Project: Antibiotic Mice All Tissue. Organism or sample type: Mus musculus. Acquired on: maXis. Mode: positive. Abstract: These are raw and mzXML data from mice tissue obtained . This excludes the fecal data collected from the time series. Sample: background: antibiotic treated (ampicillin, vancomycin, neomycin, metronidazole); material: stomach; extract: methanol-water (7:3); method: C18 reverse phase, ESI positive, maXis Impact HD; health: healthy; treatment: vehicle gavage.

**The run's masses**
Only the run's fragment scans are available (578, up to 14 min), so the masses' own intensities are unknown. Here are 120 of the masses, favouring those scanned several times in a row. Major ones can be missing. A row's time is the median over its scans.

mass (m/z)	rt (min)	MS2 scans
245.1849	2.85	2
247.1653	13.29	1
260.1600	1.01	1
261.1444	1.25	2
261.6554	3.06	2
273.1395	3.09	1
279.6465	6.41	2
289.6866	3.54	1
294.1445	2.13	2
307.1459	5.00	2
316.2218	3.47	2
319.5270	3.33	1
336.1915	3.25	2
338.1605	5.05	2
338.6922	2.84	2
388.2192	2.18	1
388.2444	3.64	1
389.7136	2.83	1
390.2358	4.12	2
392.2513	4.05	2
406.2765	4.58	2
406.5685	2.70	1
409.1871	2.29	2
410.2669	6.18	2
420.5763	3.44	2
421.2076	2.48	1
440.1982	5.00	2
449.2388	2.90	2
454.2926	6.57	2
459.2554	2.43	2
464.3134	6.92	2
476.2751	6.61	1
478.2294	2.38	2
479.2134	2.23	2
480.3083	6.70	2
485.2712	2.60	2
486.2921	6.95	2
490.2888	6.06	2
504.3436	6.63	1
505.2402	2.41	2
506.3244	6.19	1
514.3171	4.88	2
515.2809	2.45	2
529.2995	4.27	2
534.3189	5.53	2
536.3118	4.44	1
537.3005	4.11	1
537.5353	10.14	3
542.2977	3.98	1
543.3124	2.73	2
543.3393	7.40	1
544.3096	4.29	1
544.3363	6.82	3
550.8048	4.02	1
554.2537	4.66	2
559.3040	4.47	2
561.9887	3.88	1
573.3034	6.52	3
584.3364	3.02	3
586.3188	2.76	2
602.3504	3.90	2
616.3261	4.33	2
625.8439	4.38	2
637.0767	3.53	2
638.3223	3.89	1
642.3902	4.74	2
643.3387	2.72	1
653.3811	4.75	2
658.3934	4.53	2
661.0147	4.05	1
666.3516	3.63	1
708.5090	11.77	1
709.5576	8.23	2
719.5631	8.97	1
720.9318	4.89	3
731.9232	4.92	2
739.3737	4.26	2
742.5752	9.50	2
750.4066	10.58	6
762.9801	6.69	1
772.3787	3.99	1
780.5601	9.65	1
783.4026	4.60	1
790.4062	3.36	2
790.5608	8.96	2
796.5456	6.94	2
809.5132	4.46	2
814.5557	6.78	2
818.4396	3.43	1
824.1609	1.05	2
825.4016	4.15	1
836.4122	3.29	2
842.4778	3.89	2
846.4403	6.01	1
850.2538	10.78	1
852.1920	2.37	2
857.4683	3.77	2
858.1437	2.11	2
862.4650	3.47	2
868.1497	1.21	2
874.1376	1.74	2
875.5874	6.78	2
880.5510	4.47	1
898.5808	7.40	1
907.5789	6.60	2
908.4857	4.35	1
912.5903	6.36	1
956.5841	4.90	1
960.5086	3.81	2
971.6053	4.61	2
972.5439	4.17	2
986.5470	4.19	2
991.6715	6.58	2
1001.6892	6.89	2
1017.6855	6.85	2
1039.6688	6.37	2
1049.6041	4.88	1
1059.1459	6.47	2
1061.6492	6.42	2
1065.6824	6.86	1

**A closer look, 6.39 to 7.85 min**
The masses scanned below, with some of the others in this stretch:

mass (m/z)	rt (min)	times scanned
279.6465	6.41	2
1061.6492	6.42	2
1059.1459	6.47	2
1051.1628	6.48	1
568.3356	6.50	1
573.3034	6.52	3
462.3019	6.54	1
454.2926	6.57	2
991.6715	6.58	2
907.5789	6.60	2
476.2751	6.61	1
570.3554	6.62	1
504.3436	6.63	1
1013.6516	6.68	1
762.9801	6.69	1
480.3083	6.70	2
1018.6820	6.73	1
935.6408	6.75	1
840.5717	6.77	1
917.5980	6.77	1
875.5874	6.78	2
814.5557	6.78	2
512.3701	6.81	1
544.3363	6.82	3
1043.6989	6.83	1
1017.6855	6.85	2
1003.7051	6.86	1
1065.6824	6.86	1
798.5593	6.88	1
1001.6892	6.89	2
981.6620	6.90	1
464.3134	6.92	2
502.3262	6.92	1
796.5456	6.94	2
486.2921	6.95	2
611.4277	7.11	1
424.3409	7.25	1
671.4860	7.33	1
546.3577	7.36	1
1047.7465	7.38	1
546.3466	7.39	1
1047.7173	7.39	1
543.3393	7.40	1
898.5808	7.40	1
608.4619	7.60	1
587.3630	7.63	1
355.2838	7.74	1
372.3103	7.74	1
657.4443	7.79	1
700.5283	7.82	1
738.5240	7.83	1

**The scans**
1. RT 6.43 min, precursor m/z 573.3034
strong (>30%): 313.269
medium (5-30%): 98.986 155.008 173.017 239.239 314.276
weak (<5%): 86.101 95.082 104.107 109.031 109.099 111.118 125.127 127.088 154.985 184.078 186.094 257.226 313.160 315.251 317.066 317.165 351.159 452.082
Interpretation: Ion formula probably C25H50O12P+. A better scan would help confirm this. Much of the strong signal is not assigned to this ion.

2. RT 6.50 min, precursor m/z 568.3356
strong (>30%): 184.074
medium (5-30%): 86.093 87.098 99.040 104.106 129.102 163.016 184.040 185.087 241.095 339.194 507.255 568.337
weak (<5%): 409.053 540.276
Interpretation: Lipid: LPC 22:6 (C30H50NO7P, [M+H]+).
Fragment ions: 104.106: C5H14NO+; 184.040: C11H6NO2+; 184.074: C5H15NO4P+; 339.194: C15H32O6P+; 568.337: precursor

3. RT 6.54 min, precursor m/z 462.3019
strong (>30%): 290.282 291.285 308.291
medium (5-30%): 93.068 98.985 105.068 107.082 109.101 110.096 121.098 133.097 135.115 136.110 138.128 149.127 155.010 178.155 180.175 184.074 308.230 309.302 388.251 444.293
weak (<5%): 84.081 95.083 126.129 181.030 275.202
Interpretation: Small ions: 149.127 C6H17N2O2+, 138.128 C9H16N+, 110.096 C7H12N+, 109.101 C8H13+.

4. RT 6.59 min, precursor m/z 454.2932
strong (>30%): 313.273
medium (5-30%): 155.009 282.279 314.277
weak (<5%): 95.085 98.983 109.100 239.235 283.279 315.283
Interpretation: Level 3: LPE 16:0 | C21H44NO7P | [M+H]+.
Fragment ions: 95.085: C7H11+; 98.983: H4O4P+; 155.009: C3H8O5P+; 282.279: C18H36NO+ (C3H9O6P lost); 313.273: C19H37O3+ (C2H8NO4P lost)

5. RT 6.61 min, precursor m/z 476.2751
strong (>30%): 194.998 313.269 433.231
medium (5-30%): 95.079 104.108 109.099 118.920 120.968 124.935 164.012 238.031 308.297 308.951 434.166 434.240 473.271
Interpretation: Appears at about the same time as scan 4, and the two masses fit one molecule, C21H44NO7P, as [M+H]+ there and [M+Na]+ here. A weak lead: LPE 16:0, C21H44NO7P, [M+Na]+. Estimated probability 0.70.
Fragment ions: 104.108: C5H14NO+; 120.968: C2H2O4P+; 433.231: C19H39NaO7P+ (C2H5N lost)

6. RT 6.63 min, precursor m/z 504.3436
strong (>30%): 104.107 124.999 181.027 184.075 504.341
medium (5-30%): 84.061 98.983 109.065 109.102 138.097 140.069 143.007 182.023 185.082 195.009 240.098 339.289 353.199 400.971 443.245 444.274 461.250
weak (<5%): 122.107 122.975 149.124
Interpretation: A weak lead: LPC O-18:3, C26H50NO6P, [M+H]+. Estimated probability 0.52.
Fragment ions: 98.983: H4O4P+; 104.107: C5H14NO+; 109.065: C7H9O+; 109.102: C8H13+; 124.999: C2H6O4P+; 181.027: C5H10O5P+; 184.075: C12H10NO+; 240.098: C8H19NO5P+; 339.289: C21H39O3+ (C5H12NO3P lost); 504.341: precursor

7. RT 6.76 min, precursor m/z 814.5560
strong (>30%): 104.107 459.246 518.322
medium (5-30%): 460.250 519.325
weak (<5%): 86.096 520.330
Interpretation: Ion formula probably C44H81NO10P+. A better scan would help confirm this. Estimated probability 0.76.
Fragment ions: 104.107: C5H14NO+; 518.322: C26H49NO7P+

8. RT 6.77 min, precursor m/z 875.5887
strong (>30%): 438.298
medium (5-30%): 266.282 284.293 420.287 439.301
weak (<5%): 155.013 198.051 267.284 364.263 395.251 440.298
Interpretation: Ion formula probably C42H89N2O12P2+. Another ion of the same compound would help confirm this. Estimated probability 0.82.
Fragment ions: 266.282: C18H36N+; 284.293: C18H38NO+

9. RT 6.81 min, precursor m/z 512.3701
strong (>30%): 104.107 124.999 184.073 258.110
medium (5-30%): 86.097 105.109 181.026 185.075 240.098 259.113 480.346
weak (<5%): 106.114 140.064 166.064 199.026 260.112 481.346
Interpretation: C25H55NO7P+; most likely C25H54NO7P as [M+H]+. No structure assigned. Estimated probability 0.97.
Fragment ions: 86.097: C5H12N+; 104.107: C5H14NO+; 124.999: C2H6O4P+; 181.026: C5H10O5P+; 184.073: C5H15NO4P+; 240.098: C8H19NO5P+; 480.346: C24H51NO6P+ (CH4O lost)
Ranked candidates for C25H54NO7P [M+H]+: 1-O-(2-methoxyhexadecyl)-glycerol-3-phosphocholine, CCCCCCCCCCCCCCC(COCC(O)COP(=O)([O-])OCC[N+](C)(C)C)OC (0.23); CCCCCCCCCCCCCCCC(OC)OCC(O)COP(=O)([O-])OCC[N+](C)(C)C (in silico) (0.13); other (0.64)

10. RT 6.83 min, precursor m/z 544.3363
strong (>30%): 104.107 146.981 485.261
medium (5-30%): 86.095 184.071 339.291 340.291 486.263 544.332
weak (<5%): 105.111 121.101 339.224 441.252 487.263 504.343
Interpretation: C26H52NO7P, [M+Na]+: LPC 18:1 or an isomer (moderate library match).
Fragment ions: 104.107: C5H14NO+; 146.981: C2H5NaO4P+; 485.261: C23H43NaO7P+ (C3H9N lost); 544.332: precursor

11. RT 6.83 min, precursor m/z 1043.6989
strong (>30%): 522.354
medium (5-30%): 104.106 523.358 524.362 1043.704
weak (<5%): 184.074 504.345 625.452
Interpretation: Comes out with scan 10, and together they fit one molecule, C26H52NO7P, as [M+Na]+ there and [2M+H]+ here. The ion is then C52H105N2O14P2+.

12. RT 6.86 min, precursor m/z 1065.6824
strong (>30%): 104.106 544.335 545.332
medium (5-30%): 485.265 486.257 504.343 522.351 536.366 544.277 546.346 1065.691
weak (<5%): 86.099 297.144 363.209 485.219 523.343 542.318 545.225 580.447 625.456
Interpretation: Comes out with scan 10, and together they fit one molecule, C26H52NO7P, as [M+Na]+ there and [2M+Na]+ here. So this ion is probably C52H104N2NaO14P2+.

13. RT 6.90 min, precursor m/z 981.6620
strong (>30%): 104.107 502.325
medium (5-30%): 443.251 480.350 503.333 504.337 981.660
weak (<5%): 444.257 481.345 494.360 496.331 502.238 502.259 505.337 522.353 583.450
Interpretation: Probably LPC O-16:1, C24H50NO6P, as [2M+Na]+. Another ion of the same compound would help confirm this. Estimated probability 0.74.
Fragment ions: 104.107: C5H14NO+; 981.660: precursor

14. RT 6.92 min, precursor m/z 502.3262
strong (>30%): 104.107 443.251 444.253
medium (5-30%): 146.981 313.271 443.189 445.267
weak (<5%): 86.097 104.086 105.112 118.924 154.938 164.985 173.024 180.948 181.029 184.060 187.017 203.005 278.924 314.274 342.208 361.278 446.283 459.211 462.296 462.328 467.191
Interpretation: Comes out with scan 13, and together they fit one molecule, C24H50NO6P, as [2M+Na]+ there and [M+Na]+ here. That would make the ion C24H50NNaO6P+.
Fragment ions: 86.097: C5H12N+; 104.107: C5H14NO+; 146.981: C2H5NaO4P+; 313.271: C19H37O3+ (C5H13NNaO3P lost); 443.251: C21H41NaO6P+ (C3H9N lost); 445.267: C21H43NaO6P+ (C3H7N lost)

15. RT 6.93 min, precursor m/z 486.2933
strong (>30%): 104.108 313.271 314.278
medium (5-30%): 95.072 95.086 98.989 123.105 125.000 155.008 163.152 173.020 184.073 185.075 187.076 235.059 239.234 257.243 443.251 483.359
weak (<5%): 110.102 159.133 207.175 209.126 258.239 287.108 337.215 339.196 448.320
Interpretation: A weak lead: LPE O-18:2, C23H46NO6P, [M+Na]+. A better scan would help confirm this. Estimated probability 0.52.
Fragment ions: 95.086: C7H11+; 104.108: C5H14NO+; 187.076: C12H11O2+; 207.175: C14H23O+; 313.271: C19H37O3+ (C4H9NNaO3P lost); 443.251: C21H41NaO6P+ (C2H5N lost)

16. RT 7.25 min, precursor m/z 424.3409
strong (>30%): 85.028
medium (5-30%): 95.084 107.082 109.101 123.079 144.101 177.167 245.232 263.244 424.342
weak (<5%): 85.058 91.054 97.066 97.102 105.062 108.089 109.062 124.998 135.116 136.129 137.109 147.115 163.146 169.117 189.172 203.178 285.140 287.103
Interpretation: Composition C25H46NO4+; not identified further. A better scan would help confirm this. Estimated probability 0.96.
Fragment ions: 85.028: C4H5O2+; 97.102: C7H13+; 109.101: C8H13+; 135.116: C10H15+; 144.101: C7H14NO2+; 147.115: C11H15+; 424.342: precursor

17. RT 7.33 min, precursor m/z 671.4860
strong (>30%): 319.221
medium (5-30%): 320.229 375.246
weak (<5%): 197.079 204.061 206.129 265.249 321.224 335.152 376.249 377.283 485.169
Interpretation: Ion formula probably C39H68NaO7+.
Fragment ions: 319.221: C18H32NaO3+

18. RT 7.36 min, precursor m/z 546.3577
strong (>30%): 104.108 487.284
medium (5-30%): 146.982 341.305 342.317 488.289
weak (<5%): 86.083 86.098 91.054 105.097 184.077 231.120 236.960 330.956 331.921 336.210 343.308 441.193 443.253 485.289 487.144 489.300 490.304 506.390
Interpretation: Composition C26H54NNaO7P+; not identified further.

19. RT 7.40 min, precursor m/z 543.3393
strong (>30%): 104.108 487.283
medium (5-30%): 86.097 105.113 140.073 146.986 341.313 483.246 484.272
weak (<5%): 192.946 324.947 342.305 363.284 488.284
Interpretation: Ion formula probably C24H52N2O9P+. Another ion of the same compound would help confirm this. Much of the strong signal is not assigned to this ion.

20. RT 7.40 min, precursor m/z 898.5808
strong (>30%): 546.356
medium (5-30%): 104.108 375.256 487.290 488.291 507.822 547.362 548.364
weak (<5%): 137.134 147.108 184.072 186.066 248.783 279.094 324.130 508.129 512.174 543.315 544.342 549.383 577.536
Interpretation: Ion formula probably C48H85NO12P+. Estimated probability 0.56.
Fragment ions: 487.290: C25H43O9+; 546.356: C28H53NO7P+
Ranked candidates for C48H84NO12P [M+H]+: CCCCCCCCC=CCC=CCC=CCCCC(=O)OC(COC(=O)CCCCC(=O)CC1C(O)CC(O)C1C=CC(O)CCCCC)COP(=O)([O-])OCC[N+](C)(C)C (0.12); CCCCCC=CCC=CCC=CCCCCCCC(=O)OC(COC(=O)CCCCC(=O)CC1C(O)CC(O)C1C=CC(O)CCCCC)COP(=O)([O-])OCC[N+](C)(C)C (0.06); other (0.82)

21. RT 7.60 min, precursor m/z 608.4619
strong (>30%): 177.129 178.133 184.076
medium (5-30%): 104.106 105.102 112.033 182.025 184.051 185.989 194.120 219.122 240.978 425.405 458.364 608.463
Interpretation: C32H67NO7P+; most likely C32H66NO7P as [M+H]+. No structure assigned.

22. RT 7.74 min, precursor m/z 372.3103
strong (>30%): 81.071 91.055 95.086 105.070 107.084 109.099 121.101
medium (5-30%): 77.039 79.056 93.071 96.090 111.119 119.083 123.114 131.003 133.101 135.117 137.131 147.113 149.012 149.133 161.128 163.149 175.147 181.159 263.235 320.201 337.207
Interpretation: Probably MG 18:2, C21H38O4, as [M+NH4]+. Estimated probability 0.88.
Fragment ions: 77.039: C6H5+; 81.071: C6H9+; 91.055: C7H7+; 93.071: C7H9+; 95.086: C7H11+; 105.070: C8H9+; 121.101: C9H13+; 133.101: C10H13+; 135.117: C10H15+; 149.133: C11H17+; 163.149: C12H19+; 175.147: C13H19+; 181.159: C12H21O+ (C9H21NO3 lost); 263.235: C18H31O+

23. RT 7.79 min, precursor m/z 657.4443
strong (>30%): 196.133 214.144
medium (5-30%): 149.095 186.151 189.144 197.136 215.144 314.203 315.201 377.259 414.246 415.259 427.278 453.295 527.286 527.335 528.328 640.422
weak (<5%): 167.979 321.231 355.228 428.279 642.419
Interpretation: C33H57N3O9, [M+NH4]+: Enniatin B or an isomer (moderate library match). CC(C)C1OC(=O)C(C(C)C)N(C)C(=O)C(C(C)C)OC(=O)C(C(C)C)N(C)C(=O)C(C(C)C)OC(=O)C(C(C)C)N(C)C1=O.
Fragment ions: 196.133: C11H18NO2+; 214.144: C11H20NO3+; 315.201: C14H27N4O4+

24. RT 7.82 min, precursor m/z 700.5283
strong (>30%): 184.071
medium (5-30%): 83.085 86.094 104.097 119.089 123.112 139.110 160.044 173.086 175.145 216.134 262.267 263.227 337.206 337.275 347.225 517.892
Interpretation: Ion formula probably C39H75NO7P+.

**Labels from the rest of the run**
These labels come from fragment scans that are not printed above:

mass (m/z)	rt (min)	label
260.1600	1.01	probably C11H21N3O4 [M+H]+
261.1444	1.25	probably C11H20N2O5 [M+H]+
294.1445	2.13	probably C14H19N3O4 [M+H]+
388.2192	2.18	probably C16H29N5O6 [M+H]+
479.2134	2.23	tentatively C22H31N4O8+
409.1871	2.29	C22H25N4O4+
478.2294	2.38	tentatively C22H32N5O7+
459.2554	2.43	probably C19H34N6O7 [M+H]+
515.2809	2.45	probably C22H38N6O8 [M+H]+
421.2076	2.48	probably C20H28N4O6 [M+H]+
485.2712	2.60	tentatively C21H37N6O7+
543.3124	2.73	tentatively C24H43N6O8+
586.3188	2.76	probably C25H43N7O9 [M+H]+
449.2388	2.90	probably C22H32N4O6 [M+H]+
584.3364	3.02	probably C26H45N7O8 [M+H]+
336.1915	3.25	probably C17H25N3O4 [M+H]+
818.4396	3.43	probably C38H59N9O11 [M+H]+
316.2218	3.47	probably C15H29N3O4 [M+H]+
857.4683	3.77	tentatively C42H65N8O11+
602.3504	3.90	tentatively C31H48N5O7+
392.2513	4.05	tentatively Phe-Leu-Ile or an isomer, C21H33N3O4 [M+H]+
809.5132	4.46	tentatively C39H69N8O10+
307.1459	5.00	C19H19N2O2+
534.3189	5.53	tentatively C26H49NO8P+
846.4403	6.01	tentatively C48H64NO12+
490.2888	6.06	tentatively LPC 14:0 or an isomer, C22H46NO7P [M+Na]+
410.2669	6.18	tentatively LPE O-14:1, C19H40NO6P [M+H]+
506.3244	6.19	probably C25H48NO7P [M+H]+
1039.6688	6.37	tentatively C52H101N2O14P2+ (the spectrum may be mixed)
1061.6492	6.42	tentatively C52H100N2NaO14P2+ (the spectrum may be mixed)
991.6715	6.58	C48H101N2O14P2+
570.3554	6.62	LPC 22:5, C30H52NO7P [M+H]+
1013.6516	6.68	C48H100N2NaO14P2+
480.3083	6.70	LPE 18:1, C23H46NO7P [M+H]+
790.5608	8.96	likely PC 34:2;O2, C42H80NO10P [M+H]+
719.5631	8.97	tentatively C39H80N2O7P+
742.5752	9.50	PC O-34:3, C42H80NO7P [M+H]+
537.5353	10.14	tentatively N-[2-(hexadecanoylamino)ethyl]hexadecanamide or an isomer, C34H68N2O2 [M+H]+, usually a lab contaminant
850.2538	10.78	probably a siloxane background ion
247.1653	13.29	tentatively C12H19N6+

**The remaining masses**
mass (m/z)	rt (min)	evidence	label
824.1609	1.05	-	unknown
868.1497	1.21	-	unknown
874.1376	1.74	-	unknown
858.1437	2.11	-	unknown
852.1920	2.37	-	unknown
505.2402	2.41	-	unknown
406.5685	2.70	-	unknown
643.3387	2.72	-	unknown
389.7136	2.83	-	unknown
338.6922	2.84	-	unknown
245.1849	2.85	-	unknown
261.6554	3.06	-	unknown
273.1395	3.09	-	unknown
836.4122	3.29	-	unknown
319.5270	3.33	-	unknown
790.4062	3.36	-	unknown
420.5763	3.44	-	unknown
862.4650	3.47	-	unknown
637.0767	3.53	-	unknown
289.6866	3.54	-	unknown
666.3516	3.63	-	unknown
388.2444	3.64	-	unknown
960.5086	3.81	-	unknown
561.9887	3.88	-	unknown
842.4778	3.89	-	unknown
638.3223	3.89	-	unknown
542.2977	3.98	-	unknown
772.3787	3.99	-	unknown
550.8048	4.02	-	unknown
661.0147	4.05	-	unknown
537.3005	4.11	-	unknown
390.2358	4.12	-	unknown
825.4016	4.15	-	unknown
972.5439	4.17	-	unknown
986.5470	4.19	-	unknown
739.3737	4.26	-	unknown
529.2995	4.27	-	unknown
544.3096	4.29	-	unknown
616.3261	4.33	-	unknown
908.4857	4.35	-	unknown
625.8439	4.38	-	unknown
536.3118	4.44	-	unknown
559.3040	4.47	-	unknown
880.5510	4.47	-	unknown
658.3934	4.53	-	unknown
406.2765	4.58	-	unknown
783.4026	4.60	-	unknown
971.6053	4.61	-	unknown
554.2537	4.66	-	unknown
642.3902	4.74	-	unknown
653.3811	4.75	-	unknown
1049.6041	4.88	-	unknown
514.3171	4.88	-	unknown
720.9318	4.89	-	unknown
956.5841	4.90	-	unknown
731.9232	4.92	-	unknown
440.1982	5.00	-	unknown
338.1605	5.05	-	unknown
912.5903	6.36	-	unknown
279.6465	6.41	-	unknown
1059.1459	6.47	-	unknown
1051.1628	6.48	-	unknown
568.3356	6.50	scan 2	LPC 22:6, C30H50NO7P [M+H]+
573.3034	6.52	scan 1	tentatively C25H50O12P+ (the spectrum may be mixed)
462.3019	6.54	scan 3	unknown
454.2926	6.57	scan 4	LPE 16:0, C21H44NO7P [M+H]+
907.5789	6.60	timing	probably [2M+H]+ of the molecule that gives 454.2926 (LPE 16:0)
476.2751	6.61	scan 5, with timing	probably [M+Na]+ of the molecule that gives 454.2926 (LPE 16:0)
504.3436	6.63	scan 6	tentatively LPC O-18:3, C26H50NO6P [M+H]+
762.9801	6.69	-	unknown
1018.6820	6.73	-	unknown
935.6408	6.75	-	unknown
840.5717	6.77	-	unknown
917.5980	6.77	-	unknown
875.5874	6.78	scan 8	tentatively C42H89N2O12P2+
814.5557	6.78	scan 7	tentatively C44H81NO10P+
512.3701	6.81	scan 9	probably C25H54NO7P [M+H]+
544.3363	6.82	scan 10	tentatively LPC 18:1 or an isomer, C26H52NO7P [M+Na]+
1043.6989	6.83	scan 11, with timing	probably [2M+H]+ of the molecule that gives 544.3363 (tentatively LPC 18:1 or an isomer)
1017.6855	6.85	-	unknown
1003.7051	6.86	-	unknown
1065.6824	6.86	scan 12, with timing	probably [2M+Na]+ of the molecule that gives 544.3363 (tentatively LPC 18:1 or an isomer)
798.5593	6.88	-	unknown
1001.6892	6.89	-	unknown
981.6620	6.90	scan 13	likely LPC O-16:1, C24H50NO6P [2M+Na]+
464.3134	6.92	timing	probably [M+H]+ of the molecule that gives 486.2921 (tentatively LPE O-18:2)
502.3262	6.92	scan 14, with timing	probably [M+Na]+ of the molecule that gives 981.6620 (likely LPC O-16:1)
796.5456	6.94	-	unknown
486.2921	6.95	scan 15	tentatively LPE O-18:2, C23H46NO6P [M+Na]+
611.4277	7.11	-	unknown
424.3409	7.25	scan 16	probably C25H46NO4+
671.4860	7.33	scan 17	tentatively C39H68NaO7+
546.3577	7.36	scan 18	probably C26H54NNaO7P+
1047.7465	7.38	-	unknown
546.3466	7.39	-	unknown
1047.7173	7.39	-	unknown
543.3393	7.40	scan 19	tentatively C24H52N2O9P+ (the spectrum may be mixed)
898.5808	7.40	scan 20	tentatively C48H85NO12P+
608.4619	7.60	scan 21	probably C32H66NO7P [M+H]+
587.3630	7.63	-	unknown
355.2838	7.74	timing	probably [M+H]+ of the molecule that gives 372.3103 (likely MG 18:2)
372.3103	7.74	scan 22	likely MG 18:2, C21H38O4 [M+NH4]+
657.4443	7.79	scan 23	tentatively Enniatin B or an isomer, C33H57N3O9 [M+NH4]+
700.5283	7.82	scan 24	tentatively C39H75NO7P+
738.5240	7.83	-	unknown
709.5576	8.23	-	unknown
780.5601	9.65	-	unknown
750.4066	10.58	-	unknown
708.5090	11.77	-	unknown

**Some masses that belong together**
- At 6.57 min, 3 masses probably come from one molecule, LPE 16:0 (C21H44NO7P): 454.2926 [M+H]+, 476.2751 [M+Na]+ and 907.5789 [2M+H]+.
- At 6.82 min, 3 masses probably come from one molecule, tentatively LPC 18:1 or an isomer (C26H52NO7P): 544.3363 [M+Na]+, 1043.6989 [2M+H]+ and 1065.6824 [2M+Na]+.
- At 6.90 min, 2 masses probably come from one molecule, likely LPC O-16:1 (C24H50NO6P): 981.6620 [2M+Na]+ and 502.3262 [M+Na]+.
- At 6.95 min, 2 masses probably come from one molecule, tentatively LPE O-18:2 (C23H46NO6P): 486.2921 [M+Na]+ and 464.3134 [M+H]+.
- At 7.74 min, 2 masses probably come from one molecule, likely MG 18:2 (C21H38O4): 372.3103 [M+NH4]+ and 355.2838 [M+H]+.